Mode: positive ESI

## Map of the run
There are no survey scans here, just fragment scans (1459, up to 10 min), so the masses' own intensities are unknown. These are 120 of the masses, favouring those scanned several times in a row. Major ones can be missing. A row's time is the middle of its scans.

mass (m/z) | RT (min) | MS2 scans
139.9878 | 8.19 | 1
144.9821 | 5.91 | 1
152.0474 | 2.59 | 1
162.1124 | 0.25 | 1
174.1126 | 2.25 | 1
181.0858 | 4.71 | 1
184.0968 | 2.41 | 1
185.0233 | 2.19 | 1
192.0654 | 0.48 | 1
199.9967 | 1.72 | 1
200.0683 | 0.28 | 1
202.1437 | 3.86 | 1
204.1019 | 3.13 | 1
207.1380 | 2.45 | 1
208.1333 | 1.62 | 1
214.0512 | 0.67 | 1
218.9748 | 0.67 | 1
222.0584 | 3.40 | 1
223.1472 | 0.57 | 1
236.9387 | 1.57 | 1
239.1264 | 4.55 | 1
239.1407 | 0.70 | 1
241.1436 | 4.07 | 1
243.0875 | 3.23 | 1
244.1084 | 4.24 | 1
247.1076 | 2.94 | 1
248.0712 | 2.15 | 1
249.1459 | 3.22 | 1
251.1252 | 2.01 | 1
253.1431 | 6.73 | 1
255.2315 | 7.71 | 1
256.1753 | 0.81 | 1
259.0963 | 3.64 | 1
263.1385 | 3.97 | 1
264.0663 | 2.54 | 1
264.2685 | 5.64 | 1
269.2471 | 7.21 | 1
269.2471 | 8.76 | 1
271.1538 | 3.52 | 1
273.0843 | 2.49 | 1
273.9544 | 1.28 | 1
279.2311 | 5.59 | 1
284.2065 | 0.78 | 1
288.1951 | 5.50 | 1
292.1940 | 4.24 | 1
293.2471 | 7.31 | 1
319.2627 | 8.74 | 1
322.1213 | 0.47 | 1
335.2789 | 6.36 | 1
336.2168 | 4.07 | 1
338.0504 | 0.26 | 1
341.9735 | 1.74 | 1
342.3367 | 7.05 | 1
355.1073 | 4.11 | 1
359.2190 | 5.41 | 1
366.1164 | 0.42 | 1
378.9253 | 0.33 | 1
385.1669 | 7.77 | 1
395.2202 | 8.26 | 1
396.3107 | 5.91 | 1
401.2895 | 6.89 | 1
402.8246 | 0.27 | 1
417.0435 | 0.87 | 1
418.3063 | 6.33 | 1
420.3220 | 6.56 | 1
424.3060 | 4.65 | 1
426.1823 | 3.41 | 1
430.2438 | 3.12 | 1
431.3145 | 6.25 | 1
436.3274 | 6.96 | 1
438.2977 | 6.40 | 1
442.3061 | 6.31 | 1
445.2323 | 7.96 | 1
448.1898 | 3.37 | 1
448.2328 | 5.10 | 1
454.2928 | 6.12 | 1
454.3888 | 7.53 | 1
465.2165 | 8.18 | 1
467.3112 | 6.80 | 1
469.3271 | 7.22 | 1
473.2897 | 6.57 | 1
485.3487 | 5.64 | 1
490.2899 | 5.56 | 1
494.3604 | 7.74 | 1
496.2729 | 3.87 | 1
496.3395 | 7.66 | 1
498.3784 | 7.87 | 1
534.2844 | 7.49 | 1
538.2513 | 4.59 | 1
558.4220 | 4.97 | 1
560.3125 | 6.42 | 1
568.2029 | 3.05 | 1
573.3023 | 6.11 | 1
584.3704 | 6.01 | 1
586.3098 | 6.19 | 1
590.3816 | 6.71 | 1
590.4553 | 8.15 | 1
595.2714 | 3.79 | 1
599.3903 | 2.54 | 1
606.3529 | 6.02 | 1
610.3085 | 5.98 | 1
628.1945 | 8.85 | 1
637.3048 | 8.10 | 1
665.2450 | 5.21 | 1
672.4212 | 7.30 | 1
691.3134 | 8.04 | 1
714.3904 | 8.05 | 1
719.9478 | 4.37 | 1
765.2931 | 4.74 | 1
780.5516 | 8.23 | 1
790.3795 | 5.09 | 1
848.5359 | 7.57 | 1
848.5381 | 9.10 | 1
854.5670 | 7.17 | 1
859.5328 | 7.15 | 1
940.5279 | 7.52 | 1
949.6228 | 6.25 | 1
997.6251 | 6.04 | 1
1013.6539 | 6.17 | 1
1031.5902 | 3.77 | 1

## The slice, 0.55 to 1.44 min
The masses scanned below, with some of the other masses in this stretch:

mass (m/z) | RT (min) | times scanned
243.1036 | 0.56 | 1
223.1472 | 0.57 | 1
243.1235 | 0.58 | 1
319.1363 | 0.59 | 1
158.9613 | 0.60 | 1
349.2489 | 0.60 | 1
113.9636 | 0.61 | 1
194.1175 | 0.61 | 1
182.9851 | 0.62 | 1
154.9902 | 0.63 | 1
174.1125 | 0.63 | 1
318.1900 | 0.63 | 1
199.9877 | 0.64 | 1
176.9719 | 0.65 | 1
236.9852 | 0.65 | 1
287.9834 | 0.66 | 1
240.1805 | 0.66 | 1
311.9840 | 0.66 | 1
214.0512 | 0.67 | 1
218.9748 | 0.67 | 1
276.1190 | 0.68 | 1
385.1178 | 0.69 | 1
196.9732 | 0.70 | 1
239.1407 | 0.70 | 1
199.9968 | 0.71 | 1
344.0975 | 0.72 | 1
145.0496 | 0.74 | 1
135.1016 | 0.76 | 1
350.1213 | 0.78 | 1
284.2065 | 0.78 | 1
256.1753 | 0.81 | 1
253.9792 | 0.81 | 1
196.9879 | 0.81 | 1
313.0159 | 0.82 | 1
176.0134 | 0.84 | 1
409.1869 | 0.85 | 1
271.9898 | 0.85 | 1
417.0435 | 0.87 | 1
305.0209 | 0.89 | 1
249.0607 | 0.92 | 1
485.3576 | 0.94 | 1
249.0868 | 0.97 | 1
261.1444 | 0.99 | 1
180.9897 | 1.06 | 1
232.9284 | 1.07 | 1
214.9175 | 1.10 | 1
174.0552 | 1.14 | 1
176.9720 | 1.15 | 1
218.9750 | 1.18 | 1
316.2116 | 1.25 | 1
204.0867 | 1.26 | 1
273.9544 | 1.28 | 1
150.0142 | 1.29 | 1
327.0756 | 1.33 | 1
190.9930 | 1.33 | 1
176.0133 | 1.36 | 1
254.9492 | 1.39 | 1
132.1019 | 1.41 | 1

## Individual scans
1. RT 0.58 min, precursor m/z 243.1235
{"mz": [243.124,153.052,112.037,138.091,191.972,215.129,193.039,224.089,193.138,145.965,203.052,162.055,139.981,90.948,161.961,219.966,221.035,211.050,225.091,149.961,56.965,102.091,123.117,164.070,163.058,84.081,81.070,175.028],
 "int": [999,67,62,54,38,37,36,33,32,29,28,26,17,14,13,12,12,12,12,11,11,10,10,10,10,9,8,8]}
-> Mass differences fit CO to 215.129, C6H10O5 to 81.070. Small ions: 123.117 C9H15+, 102.091 C5H12NO+, 84.081 C5H10N+, 81.070 C6H9+. No confident formula. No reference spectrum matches.

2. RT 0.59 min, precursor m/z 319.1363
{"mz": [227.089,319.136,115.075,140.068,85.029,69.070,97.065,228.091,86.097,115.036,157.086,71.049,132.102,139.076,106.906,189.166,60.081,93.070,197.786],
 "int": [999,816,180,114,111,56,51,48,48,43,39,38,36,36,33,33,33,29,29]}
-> Ion C12H24NaO8+, likely [M+Na]+ of C12H24O8; structure open.
Annotated peaks: m/z 319.136 precursor | m/z 227.089 C9H16NaO5+ (loss of C3H8O3) | m/z 115.075 C6H11O2+ | m/z 115.036 C3H8NaO3+ | m/z 97.065 C6H9O+ | m/z 85.029 C4H5O2+ | m/z 69.070 C5H9+

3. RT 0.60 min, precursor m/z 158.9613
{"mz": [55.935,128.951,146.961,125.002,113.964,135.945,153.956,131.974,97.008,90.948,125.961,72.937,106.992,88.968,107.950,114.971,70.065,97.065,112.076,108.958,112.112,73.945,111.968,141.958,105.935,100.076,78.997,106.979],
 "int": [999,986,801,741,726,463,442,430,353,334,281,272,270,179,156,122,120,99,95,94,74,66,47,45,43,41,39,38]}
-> Likely salt cluster ion.

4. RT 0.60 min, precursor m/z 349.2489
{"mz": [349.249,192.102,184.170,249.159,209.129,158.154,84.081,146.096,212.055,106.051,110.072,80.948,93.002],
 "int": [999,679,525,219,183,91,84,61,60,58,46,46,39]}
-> Ion C20H33N2O3+, likely [M+H]+ of C20H32N2O3; structure open.
Annotated peaks: m/z 349.249 precursor | m/z 249.159 C14H21N2O2+ | m/z 209.129 C11H17N2O2+ | m/z 192.102 C11H14NO2+ | m/z 184.170 C11H22NO+ | m/z 158.154 C9H20NO+ | m/z 146.096 C10H12N+ | m/z 106.051 C3H8NO3+ | m/z 84.081 C5H10N+
Ranked candidates for C20H32N2O3 [M+H]+: 22% CC1(C)CC(O)CC(C)(C)N1CCNC(Cc1ccccc1)C(=O)O (in silico) | 78% none of these

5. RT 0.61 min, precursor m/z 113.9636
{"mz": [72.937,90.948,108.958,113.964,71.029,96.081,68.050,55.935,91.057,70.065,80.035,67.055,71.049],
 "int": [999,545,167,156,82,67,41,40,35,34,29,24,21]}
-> Reads as iron adduct ion (FeC2H4NO+).

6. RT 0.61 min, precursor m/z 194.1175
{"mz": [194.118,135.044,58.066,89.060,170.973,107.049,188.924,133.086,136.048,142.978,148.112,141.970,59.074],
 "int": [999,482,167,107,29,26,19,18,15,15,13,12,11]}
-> Tentatively (4-carboxyphenyl)methyl-trimethylazanium, C[N+](C)(C)Cc1ccc(C(=O)O)cc1 (C11H16NO2, [M]+).
Annotated peaks: m/z 194.118 precursor | m/z 135.044 C8H7O2+ (loss of C3H9N) | m/z 107.049 C7H7O+ (loss of C4H9NO) | m/z 58.066 C3H8N+
Ranked candidates for C11H16NO2 [M]+: 55% (4-carboxyphenyl)methyl-trimethylazanium, C[N+](C)(C)Cc1ccc(C(=O)O)cc1 | 6% (3-carboxyphenyl)methyl-trimethylazanium, C[N+](C)(C)Cc1cccc(C(=O)O)c1 | 39% none of these

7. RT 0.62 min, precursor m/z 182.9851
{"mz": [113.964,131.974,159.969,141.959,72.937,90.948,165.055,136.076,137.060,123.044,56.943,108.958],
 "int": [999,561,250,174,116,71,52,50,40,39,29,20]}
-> Likely inorganic or metal-containing ion.

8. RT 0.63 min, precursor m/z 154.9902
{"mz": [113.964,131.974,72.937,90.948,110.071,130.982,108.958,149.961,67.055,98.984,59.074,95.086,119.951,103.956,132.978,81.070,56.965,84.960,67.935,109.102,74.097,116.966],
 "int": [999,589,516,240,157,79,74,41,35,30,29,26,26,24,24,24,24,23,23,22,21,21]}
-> Likely inorganic or metal-containing ion.

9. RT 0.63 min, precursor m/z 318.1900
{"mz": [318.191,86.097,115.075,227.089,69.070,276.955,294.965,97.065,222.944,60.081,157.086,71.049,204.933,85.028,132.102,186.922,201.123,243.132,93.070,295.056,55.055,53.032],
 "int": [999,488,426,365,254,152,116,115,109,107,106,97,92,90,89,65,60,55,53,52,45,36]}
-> Tentatively the lipid CAR 8:1;O2 (C15H27NO6, [M+H]+).
Annotated peaks: m/z 318.191 precursor | m/z 157.086 C8H13O3+ | m/z 132.102 C6H14NO2+ | m/z 115.075 C6H11O2+ | m/z 97.065 C6H9O+ | m/z 93.070 C7H9+ | m/z 86.097 C5H12N+ | m/z 85.028 C4H5O2+ | m/z 71.049 C4H7O+ | m/z 69.070 C5H9+ | m/z 60.081 C3H10N+ | m/z 55.055 C4H7+

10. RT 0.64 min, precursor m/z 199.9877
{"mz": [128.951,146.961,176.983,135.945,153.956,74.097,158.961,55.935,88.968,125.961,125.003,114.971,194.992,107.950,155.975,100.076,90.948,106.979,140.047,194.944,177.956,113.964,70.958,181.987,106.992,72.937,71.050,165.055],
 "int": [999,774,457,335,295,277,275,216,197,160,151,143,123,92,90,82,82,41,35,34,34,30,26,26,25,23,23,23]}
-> Likely inorganic or metal-containing ion.

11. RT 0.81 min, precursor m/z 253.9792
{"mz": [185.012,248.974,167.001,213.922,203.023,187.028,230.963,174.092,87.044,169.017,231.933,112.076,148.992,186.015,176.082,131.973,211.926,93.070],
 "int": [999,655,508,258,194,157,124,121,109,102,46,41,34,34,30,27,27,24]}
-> Likely metal adduct ion.

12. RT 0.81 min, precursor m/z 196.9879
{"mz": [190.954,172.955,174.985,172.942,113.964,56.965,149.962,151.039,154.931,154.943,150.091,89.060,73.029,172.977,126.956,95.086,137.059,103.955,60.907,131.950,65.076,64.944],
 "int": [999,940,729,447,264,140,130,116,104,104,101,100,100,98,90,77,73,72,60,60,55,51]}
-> Likely inorganic or metal-containing ion.

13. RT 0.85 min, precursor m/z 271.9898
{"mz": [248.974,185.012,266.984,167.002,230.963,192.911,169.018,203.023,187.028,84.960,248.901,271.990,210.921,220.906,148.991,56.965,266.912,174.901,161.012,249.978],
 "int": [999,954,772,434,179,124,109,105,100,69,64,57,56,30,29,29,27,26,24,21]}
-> Likely metal adduct ion.

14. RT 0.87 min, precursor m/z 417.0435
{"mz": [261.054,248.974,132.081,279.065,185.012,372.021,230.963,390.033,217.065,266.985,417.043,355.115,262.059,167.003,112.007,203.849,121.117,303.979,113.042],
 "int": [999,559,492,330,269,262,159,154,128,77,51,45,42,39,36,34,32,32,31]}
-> Mass differences fit HCN to 390.033, CH3NO to 372.021. Small ions: 132.081 C9H10N+. Candidate ion formulas, none certain: C17H19Cl2N2O4S+, score 0.14. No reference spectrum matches.

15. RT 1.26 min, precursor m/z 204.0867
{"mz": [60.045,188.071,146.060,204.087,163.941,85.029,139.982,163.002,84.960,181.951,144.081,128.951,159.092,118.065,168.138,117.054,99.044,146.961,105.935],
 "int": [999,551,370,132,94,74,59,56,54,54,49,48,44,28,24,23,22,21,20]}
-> [M+H-H2O]+ of C8H15NO6; a weak lead is N-acetylglucosamine, CC(=O)NC1C(O)OC(CO)C(O)C1O or something close to it. A better scan would help confirm this.
Annotated peaks: m/z 204.087 precursor | m/z 85.029 C4H5O2+ | m/z 60.045 C2H6NO+
Ranked candidates for C8H15NO6 [M+H-H2O]+: 38% N-acetylglucosamine, CC(=O)NC1C(O)OC(CO)C(O)C1O | 4% N-Acetyl-D-Mannosamine, CC(=O)NC(C=O)C(O)C(O)C(O)CO | 3% CC(=O)NC1C(O)C(O)OC(CO)C1O | 55% none of these

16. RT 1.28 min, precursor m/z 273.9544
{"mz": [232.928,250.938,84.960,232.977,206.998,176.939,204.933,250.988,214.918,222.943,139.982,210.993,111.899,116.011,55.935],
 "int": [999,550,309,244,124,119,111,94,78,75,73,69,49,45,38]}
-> Likely inorganic or metal-containing ion.

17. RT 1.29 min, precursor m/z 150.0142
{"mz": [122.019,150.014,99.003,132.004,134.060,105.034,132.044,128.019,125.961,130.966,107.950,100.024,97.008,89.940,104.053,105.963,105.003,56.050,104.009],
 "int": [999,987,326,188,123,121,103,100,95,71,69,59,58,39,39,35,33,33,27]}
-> Mass differences fit H2O to 132.004, CO to 122.019. No confident formula. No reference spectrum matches.

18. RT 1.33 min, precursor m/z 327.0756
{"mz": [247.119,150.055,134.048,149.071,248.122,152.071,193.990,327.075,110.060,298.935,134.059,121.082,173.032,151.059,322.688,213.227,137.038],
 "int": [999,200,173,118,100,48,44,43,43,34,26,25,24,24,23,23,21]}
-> Tentative composition C12H15N4O5S+.
Annotated peaks: m/z 327.075 precursor | m/z 247.119 C12H15N4O2+ (loss of SO3) | m/z 152.071 C8H10NO2+ | m/z 150.055 C8H8NO2+ | m/z 149.071 C8H9N2O+ | m/z 134.048 C7H6N2O+• | m/z 110.060 C6H8NO+

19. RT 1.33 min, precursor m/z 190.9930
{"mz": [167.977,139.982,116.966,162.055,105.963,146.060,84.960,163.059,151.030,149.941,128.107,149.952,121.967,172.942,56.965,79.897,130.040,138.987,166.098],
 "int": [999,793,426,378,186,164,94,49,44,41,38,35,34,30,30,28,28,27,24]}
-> Likely inorganic or metal-containing ion.

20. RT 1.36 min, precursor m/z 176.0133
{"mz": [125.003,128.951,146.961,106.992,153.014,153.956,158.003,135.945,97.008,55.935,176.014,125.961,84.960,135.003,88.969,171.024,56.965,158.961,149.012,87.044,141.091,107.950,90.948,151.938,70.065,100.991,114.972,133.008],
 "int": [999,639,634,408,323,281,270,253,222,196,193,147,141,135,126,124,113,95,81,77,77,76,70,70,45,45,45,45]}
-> Reads as iron adduct ion (FeC5H12O3+). A better scan would help confirm this.

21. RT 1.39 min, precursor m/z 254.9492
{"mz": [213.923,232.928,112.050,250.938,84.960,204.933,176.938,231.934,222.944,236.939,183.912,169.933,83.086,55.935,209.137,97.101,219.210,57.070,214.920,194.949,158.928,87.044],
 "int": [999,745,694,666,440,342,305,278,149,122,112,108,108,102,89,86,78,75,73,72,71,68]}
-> Likely inorganic or metal-containing ion.

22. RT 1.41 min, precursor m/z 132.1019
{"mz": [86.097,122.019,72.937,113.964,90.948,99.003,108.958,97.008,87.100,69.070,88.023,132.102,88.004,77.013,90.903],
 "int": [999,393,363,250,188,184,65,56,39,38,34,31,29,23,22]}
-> Ion C6H14NO2+, likely [M+H]+ of C6H13NO2; structure open. Much of the strong signal is not assigned to this ion.

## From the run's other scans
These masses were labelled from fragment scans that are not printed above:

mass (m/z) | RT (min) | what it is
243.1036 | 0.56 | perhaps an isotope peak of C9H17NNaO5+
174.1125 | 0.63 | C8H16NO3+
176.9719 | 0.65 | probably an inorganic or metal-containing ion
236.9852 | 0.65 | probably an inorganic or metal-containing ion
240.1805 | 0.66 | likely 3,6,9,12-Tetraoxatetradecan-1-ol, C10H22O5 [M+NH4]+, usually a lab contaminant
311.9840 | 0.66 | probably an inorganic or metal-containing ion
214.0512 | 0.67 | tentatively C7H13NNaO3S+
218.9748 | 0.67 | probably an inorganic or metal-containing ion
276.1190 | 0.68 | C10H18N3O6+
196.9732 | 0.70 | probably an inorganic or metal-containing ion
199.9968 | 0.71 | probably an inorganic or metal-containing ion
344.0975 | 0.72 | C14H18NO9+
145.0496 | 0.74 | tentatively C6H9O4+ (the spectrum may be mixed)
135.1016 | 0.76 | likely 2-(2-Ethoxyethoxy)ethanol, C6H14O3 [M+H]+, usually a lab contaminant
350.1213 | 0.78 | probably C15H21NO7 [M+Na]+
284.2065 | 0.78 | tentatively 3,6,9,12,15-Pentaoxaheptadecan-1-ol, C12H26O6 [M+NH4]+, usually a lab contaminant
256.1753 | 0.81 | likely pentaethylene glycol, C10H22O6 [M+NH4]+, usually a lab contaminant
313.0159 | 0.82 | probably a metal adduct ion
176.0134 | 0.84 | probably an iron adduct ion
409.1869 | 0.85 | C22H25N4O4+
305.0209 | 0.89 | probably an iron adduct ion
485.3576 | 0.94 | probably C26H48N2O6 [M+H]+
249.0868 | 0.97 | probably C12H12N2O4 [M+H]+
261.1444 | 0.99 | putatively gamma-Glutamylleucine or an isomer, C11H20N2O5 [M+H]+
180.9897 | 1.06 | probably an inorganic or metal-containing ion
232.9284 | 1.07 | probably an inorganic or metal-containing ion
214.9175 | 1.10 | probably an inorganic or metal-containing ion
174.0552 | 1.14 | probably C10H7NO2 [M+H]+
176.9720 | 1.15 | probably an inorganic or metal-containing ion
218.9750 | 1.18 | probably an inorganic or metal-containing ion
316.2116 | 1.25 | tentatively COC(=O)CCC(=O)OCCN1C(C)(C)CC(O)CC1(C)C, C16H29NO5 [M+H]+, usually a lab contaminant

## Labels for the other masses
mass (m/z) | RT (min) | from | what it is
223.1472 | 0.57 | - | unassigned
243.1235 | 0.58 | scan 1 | unassigned
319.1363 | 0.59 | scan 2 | probably C12H24O8 [M+Na]+
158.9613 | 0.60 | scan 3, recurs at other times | probably a salt cluster ion (perhaps background, or a peak's tail)
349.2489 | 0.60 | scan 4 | probably C20H32N2O3 [M+H]+
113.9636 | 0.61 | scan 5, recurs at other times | probably an iron adduct ion (perhaps background, or a peak's tail)
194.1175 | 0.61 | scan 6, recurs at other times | tentatively (4-carboxyphenyl)methyl-trimethylazanium, C11H16NO2 [M]+, usually a lab contaminant (perhaps background, or a peak's tail)
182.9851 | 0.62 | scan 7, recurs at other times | probably an inorganic or metal-containing ion (perhaps background, or a peak's tail)
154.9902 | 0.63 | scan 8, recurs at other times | probably an inorganic or metal-containing ion (perhaps background, or a peak's tail)
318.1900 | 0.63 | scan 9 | tentatively CAR 8:1;O2, C15H27NO6 [M+H]+
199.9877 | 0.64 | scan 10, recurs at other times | probably an inorganic or metal-containing ion (perhaps background, or a peak's tail)
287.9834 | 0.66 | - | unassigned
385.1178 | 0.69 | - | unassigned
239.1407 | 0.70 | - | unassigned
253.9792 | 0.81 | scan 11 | probably a metal adduct ion
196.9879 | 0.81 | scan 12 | probably an inorganic or metal-containing ion
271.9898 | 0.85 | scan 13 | probably a metal adduct ion
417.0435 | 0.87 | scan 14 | unassigned
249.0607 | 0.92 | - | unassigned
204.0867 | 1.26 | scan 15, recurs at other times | tentatively N-acetylglucosamine or an isomer, C8H15NO6 [M+H-H2O]+ (perhaps background, or a peak's tail)
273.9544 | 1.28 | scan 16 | probably an inorganic or metal-containing ion
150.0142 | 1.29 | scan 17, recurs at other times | unassigned (perhaps background, or a peak's tail)
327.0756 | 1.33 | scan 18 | tentatively C12H15N4O5S+
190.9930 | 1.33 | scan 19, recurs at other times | probably an inorganic or metal-containing ion (perhaps background, or a peak's tail)
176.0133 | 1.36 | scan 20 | probably an iron adduct ion
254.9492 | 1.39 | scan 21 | probably an inorganic or metal-containing ion
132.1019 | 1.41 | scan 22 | probably C6H13NO2 [M+H]+ (the spectrum may be mixed)